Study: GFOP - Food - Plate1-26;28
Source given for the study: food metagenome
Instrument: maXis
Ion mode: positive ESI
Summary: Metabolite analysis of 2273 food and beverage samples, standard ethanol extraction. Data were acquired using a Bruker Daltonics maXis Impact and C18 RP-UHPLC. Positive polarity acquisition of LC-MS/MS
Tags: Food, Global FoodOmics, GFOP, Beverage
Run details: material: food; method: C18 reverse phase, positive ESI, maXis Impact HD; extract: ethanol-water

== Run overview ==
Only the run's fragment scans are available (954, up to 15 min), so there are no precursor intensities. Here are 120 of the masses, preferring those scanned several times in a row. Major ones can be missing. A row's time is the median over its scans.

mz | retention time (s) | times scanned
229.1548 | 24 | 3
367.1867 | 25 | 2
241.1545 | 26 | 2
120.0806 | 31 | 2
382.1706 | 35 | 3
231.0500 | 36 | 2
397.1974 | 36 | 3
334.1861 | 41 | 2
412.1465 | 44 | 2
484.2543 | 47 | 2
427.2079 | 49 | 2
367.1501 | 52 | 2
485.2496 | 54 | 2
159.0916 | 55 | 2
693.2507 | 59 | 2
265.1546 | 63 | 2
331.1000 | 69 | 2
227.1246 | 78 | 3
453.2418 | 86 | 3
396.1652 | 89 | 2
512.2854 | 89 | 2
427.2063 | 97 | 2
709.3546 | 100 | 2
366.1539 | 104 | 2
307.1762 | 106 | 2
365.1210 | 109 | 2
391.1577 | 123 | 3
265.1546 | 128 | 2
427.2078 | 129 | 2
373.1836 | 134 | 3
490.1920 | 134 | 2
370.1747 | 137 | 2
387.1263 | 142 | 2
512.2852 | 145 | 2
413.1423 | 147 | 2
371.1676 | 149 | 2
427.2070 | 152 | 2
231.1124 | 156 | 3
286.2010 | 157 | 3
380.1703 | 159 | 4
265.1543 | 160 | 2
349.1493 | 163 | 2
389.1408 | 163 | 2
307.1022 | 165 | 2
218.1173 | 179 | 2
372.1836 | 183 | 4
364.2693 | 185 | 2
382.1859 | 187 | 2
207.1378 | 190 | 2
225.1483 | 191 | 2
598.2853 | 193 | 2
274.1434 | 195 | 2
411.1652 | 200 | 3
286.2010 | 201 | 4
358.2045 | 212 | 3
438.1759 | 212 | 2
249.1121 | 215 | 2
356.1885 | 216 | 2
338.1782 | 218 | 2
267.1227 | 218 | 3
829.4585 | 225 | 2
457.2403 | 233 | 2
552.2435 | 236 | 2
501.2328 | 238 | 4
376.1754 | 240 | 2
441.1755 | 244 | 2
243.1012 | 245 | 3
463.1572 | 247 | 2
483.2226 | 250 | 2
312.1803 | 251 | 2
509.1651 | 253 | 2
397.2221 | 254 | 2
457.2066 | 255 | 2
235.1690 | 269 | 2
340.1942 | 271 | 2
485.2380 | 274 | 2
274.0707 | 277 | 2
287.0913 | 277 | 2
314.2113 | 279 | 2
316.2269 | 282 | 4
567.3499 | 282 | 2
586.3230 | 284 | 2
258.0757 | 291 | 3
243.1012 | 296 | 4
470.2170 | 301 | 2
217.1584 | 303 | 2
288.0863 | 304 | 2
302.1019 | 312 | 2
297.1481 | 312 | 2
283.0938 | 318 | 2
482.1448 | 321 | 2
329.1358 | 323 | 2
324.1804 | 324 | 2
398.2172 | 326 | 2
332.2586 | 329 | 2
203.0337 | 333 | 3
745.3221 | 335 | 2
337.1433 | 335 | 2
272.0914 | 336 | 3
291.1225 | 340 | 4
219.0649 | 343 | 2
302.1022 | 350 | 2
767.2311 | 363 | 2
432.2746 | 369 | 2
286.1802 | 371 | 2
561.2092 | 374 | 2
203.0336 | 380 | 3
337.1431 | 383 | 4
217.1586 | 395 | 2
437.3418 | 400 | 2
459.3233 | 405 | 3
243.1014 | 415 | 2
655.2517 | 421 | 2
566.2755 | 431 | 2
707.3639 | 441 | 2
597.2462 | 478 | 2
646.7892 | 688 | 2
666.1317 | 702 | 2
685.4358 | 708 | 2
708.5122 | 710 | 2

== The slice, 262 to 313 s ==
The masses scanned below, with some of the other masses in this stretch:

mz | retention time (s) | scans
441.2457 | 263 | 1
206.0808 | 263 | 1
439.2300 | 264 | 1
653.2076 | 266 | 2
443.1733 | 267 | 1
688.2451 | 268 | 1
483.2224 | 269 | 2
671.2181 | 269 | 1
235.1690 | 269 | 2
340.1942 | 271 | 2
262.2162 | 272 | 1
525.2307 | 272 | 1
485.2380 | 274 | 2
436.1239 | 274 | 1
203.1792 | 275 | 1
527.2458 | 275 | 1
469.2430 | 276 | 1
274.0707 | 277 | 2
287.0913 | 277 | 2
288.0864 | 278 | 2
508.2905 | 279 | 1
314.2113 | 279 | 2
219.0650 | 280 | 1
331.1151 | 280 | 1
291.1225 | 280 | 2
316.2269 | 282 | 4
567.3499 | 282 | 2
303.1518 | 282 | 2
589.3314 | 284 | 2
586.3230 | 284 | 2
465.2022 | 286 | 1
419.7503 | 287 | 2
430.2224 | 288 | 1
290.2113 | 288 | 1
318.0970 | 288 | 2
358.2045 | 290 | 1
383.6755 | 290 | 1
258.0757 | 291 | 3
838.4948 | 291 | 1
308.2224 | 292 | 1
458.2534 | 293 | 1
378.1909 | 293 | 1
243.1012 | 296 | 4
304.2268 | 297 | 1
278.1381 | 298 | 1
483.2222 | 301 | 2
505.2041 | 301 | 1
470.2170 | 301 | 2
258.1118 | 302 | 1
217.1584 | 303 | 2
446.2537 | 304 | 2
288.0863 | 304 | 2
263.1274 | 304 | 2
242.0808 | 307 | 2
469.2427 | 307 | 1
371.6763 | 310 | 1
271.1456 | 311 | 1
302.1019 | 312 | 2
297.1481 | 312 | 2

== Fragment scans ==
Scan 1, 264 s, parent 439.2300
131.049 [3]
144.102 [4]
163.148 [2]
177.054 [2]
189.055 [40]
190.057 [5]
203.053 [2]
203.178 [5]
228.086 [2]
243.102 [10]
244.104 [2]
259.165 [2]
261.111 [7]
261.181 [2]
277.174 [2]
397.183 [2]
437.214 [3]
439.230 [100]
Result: Fragments with one fitting formula: 163.148 C12H19+, 144.102 C7H14NO2+.

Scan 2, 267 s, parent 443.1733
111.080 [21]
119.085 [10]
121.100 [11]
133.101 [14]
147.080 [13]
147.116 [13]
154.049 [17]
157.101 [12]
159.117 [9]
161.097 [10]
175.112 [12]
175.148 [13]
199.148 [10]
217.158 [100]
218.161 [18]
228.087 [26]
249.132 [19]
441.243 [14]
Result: Candidate ion formulas, none certain: C23H28N2O5P+ 0.76; C24H28ClN2O4+ 0.10. Top candidate: [M+H]+ of C23H27N2O5P. If C23H28N2O5P+: assigned product ions: 217.158 C15H21O+, 199.148 C15H19+, 175.148 C13H19+, 175.112 C12H15O+, 161.097 C11H13O+, 159.117 C12H15+, 157.101 C12H13+, 147.116 C11H15+, 147.080 C10H11O+, 133.101 C10H13+, 121.100 C9H13+, 119.085 C9H11+, 111.080 C7H11O+.

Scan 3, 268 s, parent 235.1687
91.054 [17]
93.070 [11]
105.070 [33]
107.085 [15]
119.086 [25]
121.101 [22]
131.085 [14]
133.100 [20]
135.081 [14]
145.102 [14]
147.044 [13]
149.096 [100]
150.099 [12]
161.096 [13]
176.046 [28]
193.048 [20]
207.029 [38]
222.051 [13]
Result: Ion C15H23O2+, likely [M+H]+ of C15H22O2; structure open. Confidence 0.73.
Peak formulas, by exact mass:
  91.054 = C7H7+
  93.070 = C7H9+
  105.070 = C8H9+
  107.085 = C8H11+
  119.086 = C9H11+
  121.101 = C9H13+
  131.085 = C10H11+
  135.081 = C9H11O+
  149.096 = C10H13O+ (loss of C5H10O)
  161.096 = C11H13O+ (loss of C4H10O)

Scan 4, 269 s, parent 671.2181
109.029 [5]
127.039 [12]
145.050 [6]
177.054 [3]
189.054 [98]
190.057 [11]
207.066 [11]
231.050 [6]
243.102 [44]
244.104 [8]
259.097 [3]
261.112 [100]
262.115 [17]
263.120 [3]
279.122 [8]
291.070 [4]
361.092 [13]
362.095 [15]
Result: Ion C30H39O17+, likely [M+H]+ of C30H38O17; structure open. Confidence 0.97.
Peak formulas, by exact mass:
  109.029 = C6H5O2+
  127.039 = C6H7O3+
  189.054 = C11H9O3+
  231.050 = C9H11O7+
  243.102 = C15H15O3+
  261.112 = C15H17O4+
  279.122 = C15H19O5+
  361.092 = C18H17O8+

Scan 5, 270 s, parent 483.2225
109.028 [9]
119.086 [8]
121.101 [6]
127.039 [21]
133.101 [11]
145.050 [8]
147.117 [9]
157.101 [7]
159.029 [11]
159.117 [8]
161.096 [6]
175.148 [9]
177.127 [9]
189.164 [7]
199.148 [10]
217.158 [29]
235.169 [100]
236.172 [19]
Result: Ion formula C24H35O10+; adduct and structure open. Confidence 0.97. Likely class: Prenol lipids.
Peak formulas, by exact mass:
  109.028 = C6H5O2+
  119.086 = C9H11+
  121.101 = C9H13+
  127.039 = C6H7O3+
  133.101 = C10H13+
  145.050 = C6H9O4+
  147.117 = C11H15+
  157.101 = C12H13+
  159.029 = C6H7O5+
  159.117 = C12H15+
  161.096 = C11H13O+
  175.148 = C13H19+
  177.127 = C12H17O+
  189.164 = C14H21+
  199.148 = C15H19+
  217.158 = C15H21O+
  235.169 = C15H23O2+

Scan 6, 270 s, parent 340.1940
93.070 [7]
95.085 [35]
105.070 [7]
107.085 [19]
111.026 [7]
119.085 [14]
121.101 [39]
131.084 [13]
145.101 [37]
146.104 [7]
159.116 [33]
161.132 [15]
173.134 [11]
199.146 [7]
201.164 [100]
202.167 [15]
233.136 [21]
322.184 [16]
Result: Ion C18H30NO3S+, likely [M+H]+ of C18H29NO3S; structure open. Confidence 0.86.
Peak formulas, by exact mass:
  93.070 = C7H9+
  95.085 = C7H11+
  105.070 = C8H9+
  107.085 = C8H11+
  111.026 = C6H7S+
  119.085 = C9H11+
  121.101 = C9H13+
  131.084 = C10H11+
  145.101 = C11H13+
  159.116 = C12H15+
  161.132 = C12H17+
  201.164 = C15H21+
  233.136 = C15H21S+
  322.184 = C18H28NO2S+ (loss of H2O)

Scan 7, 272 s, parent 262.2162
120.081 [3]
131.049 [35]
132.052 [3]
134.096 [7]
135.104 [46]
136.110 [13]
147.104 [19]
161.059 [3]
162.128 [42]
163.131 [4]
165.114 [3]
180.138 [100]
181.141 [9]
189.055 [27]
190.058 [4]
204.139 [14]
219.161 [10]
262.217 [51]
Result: Ion C17H28NO+, likely [M+H]+ of C17H27NO; structure open. Confidence 0.76.
Peak formulas, by exact mass:
  131.049 = C9H7O+
  134.096 = C9H12N+
  135.104 = C9H13N+•
  147.104 = C10H13N+•
  162.128 = C11H16N+
  180.138 = C11H18NO+ (loss of C6H10)
  219.161 = C14H21NO+•
  262.217 = precursor

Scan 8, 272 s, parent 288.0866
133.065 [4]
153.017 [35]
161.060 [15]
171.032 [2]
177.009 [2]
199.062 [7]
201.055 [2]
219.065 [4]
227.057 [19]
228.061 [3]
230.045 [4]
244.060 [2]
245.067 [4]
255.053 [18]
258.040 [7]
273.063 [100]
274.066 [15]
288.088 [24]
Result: Ion C15H14NO5+, likely [M+H]+ of C15H13NO5; structure open. Confidence 0.99.
Peak formulas, by exact mass:
  153.017 = C7H5O4+
  161.060 = C10H9O2+
  227.057 = C13H9NO3+•
  255.053 = C14H9NO4+•
  258.040 = C13H8NO5+ (loss of C2H6)
  273.063 = C14H11NO5+•
  288.088 = precursor

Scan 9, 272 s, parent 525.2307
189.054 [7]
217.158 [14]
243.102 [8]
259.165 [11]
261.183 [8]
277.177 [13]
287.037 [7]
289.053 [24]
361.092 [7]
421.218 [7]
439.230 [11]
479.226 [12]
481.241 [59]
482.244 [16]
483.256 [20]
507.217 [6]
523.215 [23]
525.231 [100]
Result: Ion C24H38NaO11+, likely [M+Na]+ of C24H38O11; structure open. Confidence 0.94.
Peak formulas, by exact mass:
  189.054 = C11H9O3+
  217.158 = C15H21O+
  243.102 = C15H15O3+
  259.165 = C15H24NaO2+
  261.183 = C15H26NaO2+
  277.177 = C15H26NaO3+
  287.037 = C9H12NaO9+
  289.053 = C9H14NaO9+
  421.218 = C21H34NaO7+
  439.230 = C21H36NaO8+ (loss of C3H2O3)
  479.226 = C23H36NaO9+ (loss of CH2O2)
  481.241 = C23H38NaO9+ (loss of CO2)
  507.217 = C24H36NaO10+ (loss of H2O)
  525.231 = precursor

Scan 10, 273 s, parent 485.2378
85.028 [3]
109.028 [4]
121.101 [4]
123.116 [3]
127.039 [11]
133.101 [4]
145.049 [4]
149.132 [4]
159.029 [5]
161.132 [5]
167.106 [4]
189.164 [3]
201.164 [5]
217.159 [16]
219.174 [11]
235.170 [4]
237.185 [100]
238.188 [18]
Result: Ion formula C24H37O10+; adduct and structure open. Confidence 0.99. Likely class: Prenol lipids.
Peak formulas, by exact mass:
  121.101 = C9H13+
  127.039 = C6H7O3+
  159.029 = C6H7O5+
  161.132 = C12H17+
  201.164 = C15H21+
  217.159 = C15H21O+
  219.174 = C15H23O+
  235.170 = C15H23O2+
  237.185 = C15H25O2+

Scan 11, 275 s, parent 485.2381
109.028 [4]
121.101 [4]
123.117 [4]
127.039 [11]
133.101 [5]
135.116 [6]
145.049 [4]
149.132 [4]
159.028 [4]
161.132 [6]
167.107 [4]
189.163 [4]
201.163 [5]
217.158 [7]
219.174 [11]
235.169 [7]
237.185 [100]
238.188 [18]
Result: Ion formula C24H37O10+; adduct and structure open. Confidence 0.99. Likely class: Prenol lipids.
Peak formulas, by exact mass:
  121.101 = C9H13+
  123.117 = C9H15+
  127.039 = C6H7O3+
  133.101 = C10H13+
  135.116 = C10H15+
  149.132 = C11H17+
  159.028 = C6H7O5+
  161.132 = C12H17+
  201.163 = C15H21+
  217.158 = C15H21O+
  219.174 = C15H23O+
  235.169 = C15H23O2+
  237.185 = C15H25O2+

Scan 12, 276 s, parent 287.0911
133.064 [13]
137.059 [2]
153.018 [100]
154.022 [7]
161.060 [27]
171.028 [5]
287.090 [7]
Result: Neutral formula C16H14O5 ([M+H]+); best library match isosakuranetin, SMILES COc1ccc(C2CC(=O)c3c(O)cc(O)cc3O2)cc1. Compound class: Flavonoids.
Peak formulas, by exact mass:
  133.064 = C9H9O+
  137.059 = C8H9O2+
  153.018 = C7H5O4+
  161.060 = C10H9O2+
  287.090 = precursor

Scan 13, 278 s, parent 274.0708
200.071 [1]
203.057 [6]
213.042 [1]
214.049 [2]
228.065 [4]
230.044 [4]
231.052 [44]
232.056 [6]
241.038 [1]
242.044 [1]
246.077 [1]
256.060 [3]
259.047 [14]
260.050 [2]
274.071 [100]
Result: Ion formula C14H12NO5+; adduct and structure open. Confidence 1.00.
Peak formulas, by exact mass:
  203.057 = C11H9NO3+•
  214.049 = C12H8NO3+ (loss of C2H4O2)
  228.065 = C13H10NO3+ (loss of CH2O2)
  230.044 = C12H8NO4+ (loss of C2H4O)
  231.052 = C12H9NO4+•
  256.060 = C14H10NO4+ (loss of H2O)
  259.047 = C13H9NO5+•
  274.071 = precursor

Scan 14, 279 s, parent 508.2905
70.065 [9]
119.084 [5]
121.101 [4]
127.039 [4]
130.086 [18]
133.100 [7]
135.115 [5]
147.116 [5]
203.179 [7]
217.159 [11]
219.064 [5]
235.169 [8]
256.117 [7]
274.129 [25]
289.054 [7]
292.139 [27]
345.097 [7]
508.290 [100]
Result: Fragments with one fitting formula: 127.039 C6H7O3+, 121.101 C9H13+, 70.065 C4H8N+. Possible markers: 70.065 (proline immonium).

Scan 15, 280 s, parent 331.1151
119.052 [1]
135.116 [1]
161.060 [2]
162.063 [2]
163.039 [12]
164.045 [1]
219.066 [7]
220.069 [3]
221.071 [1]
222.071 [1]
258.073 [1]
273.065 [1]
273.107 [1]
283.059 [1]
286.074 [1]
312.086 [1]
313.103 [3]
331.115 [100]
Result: Best ion formula, uncertain: C16H20NaO6+. Confidence 0.53.
Peak formulas, by exact mass:
  135.116 = C10H15+
  161.060 = C10H9O2+
  163.039 = C9H7O3+
  313.103 = C16H18NaO5+ (loss of H2O)
  331.115 = precursor

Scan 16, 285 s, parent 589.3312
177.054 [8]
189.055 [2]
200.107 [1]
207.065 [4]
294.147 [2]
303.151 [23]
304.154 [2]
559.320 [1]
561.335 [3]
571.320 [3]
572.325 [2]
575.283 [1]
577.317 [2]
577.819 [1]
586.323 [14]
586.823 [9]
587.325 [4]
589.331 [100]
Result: Best ion formula, uncertain: C27H46N6NaO7+. Confidence 0.57.
Peak formulas, by exact mass:
  177.054 = C10H9O3+
  189.055 = C11H9O3+
  200.107 = C13H14NO+
  294.147 = C19H20NO2+
  303.151 = C11H24N2NaO6+
  559.320 = C26H44N6NaO6+ (loss of CH2O)
  561.335 = C26H46N6NaO6+ (loss of CO)
  571.320 = C27H44N6NaO6+ (loss of H2O)

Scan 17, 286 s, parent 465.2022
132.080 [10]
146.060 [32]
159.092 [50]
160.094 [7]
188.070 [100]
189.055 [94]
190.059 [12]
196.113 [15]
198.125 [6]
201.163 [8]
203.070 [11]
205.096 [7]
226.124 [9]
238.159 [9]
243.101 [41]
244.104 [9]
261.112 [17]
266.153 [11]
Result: Best ion formula, uncertain: C26H29N2O6+. Confidence 0.70.
Peak formulas, by exact mass:
  132.080 = C9H10N+
  146.060 = C9H8NO+
  159.092 = C10H11N2+
  188.070 = C11H10NO2+
  189.055 = C11H9O3+
  196.113 = C14H14N+
  201.163 = C15H21+
  203.070 = C12H11O3+
  205.096 = C11H13N2O2+
  238.159 = C17H20N+
  243.101 = C15H15O3+
  261.112 = C15H17O4+
  266.153 = C18H20NO+

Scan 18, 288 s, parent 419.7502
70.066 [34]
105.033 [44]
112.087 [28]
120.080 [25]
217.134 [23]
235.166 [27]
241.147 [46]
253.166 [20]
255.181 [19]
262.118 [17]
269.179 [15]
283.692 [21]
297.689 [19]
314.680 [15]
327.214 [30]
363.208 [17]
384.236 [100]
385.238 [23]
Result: Fragments with one fitting formula: 112.087 C5H10N3+.

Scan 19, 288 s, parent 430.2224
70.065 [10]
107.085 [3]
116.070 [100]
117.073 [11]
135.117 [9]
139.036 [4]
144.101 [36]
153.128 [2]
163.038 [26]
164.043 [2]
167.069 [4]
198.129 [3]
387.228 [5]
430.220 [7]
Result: Ion C24H32NO6+, likely [M+H]+ of C24H31NO6; structure open. Confidence 0.83. Likely class: Carboxylic acids and derivatives.
Peak formulas, by exact mass:
  70.065 = C4H8N+
  116.070 = C5H10NO2+
  135.117 = C10H15+
  144.101 = C7H14NO2+
  163.038 = C9H7O3+
  430.220 = precursor

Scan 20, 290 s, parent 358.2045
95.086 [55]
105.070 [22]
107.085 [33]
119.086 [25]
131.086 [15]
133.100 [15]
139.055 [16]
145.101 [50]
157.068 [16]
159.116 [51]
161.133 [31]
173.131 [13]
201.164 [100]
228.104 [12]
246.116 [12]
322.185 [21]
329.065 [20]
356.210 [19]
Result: Ion C18H32NO4S+, likely [M+H]+ of C18H31NO4S; structure open. Confidence 0.81.
Peak formulas, by exact mass:
  95.086 = C7H11+
  105.070 = C8H9+
  107.085 = C8H11+
  119.086 = C9H11+
  145.101 = C11H13+
  157.068 = C8H13OS+
  159.116 = C12H15+
  161.133 = C12H17+
  201.164 = C15H21+
  246.116 = C11H20NO3S+

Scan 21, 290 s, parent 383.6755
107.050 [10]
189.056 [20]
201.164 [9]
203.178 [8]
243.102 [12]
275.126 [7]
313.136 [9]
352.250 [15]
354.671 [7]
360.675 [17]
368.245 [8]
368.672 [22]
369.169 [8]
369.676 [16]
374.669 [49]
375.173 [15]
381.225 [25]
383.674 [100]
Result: No confident match or formula.

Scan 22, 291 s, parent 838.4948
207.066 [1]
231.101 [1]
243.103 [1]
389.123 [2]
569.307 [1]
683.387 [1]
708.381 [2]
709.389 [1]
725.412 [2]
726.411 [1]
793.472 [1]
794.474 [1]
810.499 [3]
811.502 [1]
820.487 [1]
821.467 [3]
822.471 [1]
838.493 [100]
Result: Precursor loses NH3 to 821.467, CO to 810.499, CH3NO to 793.472.

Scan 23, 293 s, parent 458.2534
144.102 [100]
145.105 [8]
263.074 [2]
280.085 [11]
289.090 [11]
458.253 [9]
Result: Best ion formula, uncertain: C26H36NO6+. Confidence 0.73.
Peak formulas, by exact mass:
  144.102 = C7H14NO2+
  458.253 = precursor

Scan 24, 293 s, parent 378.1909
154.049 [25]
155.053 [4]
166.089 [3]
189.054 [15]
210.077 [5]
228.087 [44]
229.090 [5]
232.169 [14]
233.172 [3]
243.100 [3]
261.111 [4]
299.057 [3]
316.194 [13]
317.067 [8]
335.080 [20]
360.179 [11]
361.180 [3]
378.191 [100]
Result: Best ion formula, uncertain: C20H28NO6+. Confidence 0.59.
Peak formulas, by exact mass:
  154.049 = C7H8NO3+
  189.054 = C11H9O3+
  210.077 = C10H12NO4+
  228.087 = C10H14NO5+
  232.169 = C15H22NO+
  243.100 = C15H15O3+
  261.111 = C15H17O4+
  360.179 = C20H26NO5+ (loss of H2O)
  378.191 = precursor

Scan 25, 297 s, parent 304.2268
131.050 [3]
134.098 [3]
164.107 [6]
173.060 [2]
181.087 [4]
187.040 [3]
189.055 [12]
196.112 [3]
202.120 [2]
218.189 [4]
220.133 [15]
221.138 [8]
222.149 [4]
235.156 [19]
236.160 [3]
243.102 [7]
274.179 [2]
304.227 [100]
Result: Best ion formula, uncertain: C19H30NO2+.

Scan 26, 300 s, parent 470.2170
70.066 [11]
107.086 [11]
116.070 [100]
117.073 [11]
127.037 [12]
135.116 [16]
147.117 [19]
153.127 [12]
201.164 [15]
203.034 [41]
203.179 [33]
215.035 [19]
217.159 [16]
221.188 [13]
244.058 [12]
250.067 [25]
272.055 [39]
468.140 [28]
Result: Fragments with one fitting formula: 153.127 C10H17O+, 147.117 C11H15+, 135.116 C10H15+, 116.070 C5H10NO2+, 107.086 C8H11+.

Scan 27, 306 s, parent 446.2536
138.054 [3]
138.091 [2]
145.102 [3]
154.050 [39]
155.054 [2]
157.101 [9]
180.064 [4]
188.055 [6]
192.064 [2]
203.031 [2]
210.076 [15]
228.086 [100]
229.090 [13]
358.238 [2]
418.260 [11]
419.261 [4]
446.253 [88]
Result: Fragments with one fitting formula: 157.101 C12H13+, 154.050 C7H8NO3+.

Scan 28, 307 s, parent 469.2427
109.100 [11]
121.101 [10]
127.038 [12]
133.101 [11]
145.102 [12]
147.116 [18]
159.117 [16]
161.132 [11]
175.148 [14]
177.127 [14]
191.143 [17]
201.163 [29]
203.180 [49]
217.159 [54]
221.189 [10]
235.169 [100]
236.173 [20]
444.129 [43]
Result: Best ion formula, uncertain: C24H37O9+. Confidence 0.53.
Peak formulas, by exact mass:
  109.100 = C8H13+
  121.101 = C9H13+
  127.038 = C6H7O3+
  133.101 = C10H13+
  145.102 = C11H13+
  147.116 = C11H15+
  159.117 = C12H15+
  161.132 = C12H17+
  175.148 = C13H19+
  177.127 = C12H17O+
  191.143 = C13H19O+
  201.163 = C15H21+
  203.180 = C15H23+
  217.159 = C15H21O+
  221.189 = C15H25O+
  235.169 = C15H23O2+

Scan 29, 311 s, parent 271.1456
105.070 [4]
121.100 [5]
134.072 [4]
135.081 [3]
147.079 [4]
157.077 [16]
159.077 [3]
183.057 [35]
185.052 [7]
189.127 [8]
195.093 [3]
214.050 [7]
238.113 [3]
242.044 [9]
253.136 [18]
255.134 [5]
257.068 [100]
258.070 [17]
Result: Precursor loses H2O to 253.136. Fragments with one fitting formula: 121.100 C9H13+.

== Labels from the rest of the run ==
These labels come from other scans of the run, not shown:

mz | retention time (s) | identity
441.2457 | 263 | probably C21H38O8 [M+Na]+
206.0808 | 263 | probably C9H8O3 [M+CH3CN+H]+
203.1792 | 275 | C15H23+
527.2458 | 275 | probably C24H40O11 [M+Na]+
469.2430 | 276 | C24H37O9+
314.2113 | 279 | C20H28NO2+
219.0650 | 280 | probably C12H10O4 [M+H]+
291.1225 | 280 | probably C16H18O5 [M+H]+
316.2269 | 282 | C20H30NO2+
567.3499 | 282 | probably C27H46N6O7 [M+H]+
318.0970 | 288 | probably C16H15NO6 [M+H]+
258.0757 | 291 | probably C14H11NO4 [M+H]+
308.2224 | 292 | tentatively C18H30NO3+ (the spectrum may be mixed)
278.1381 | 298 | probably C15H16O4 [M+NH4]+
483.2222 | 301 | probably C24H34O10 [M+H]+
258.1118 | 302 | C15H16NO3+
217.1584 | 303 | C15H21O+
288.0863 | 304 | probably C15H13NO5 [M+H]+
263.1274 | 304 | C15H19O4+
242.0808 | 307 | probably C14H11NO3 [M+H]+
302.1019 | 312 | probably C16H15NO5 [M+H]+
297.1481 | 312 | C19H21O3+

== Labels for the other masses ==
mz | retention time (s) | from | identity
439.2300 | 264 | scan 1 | not assigned
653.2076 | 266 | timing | probably [M+H-H2O]+ of the molecule that gives 671.2181 (C30H38O17)
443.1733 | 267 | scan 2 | not assigned
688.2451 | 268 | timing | probably [M+NH4]+ of the molecule that gives 671.2181 (C30H38O17)
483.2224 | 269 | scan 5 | C24H35O10+
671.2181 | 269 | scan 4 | probably C30H38O17 [M+H]+
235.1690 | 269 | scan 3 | probably C15H22O2 [M+H]+
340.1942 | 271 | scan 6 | probably C18H29NO3S [M+H]+
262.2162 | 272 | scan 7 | probably C17H27NO [M+H]+
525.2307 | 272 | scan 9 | probably C24H38O11 [M+Na]+
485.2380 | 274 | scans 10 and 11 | C24H37O10+
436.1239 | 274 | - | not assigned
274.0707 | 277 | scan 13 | C14H12NO5+
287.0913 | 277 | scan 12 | putatively isosakuranetin, C16H14O5 [M+H]+
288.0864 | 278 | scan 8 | probably C15H13NO5 [M+H]+
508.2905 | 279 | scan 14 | not assigned
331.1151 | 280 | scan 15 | tentatively C16H20NaO6+
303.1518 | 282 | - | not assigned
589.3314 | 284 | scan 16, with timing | probably [M+Na]+ of the molecule that gives 567.3499 (C27H46N6O7)
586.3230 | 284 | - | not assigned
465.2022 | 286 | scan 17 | tentatively C26H29N2O6+
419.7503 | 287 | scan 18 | not assigned
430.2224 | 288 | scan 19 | probably C24H31NO6 [M+H]+
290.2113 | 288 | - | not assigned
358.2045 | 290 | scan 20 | probably C18H31NO4S [M+H]+
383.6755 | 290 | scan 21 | not assigned
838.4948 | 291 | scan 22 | not assigned
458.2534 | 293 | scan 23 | tentatively C26H36NO6+
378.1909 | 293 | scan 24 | tentatively C20H28NO6+
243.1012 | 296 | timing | probably [M+H-H2O]+ of the molecule that gives 278.1381 (C15H16O4)
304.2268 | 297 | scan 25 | tentatively C19H30NO2+
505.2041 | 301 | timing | probably [M+Na]+ of the molecule that gives 483.2222 (C24H34O10)
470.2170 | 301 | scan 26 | not assigned
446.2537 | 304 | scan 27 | not assigned
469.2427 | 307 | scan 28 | tentatively C24H37O9+
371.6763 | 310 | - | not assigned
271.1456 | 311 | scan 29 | not assigned

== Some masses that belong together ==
- At 269 s, 3 masses probably come from one molecule, C30H38O17: 671.2181 [M+H]+, 688.2451 [M+NH4]+ and 653.2076 [M+H-H2O]+.
- At 282 s, 2 masses probably come from one molecule, C27H46N6O7: 567.3499 [M+H]+ and 589.3314 [M+Na]+.
- At 298 s, 2 masses probably come from one molecule, C15H16O4: 278.1381 [M+NH4]+ and 243.1012 [M+H-H2O]+.
- At 301 s, 2 masses probably come from one molecule, C24H34O10: 483.2222 [M+H]+ and 505.2041 [M+Na]+.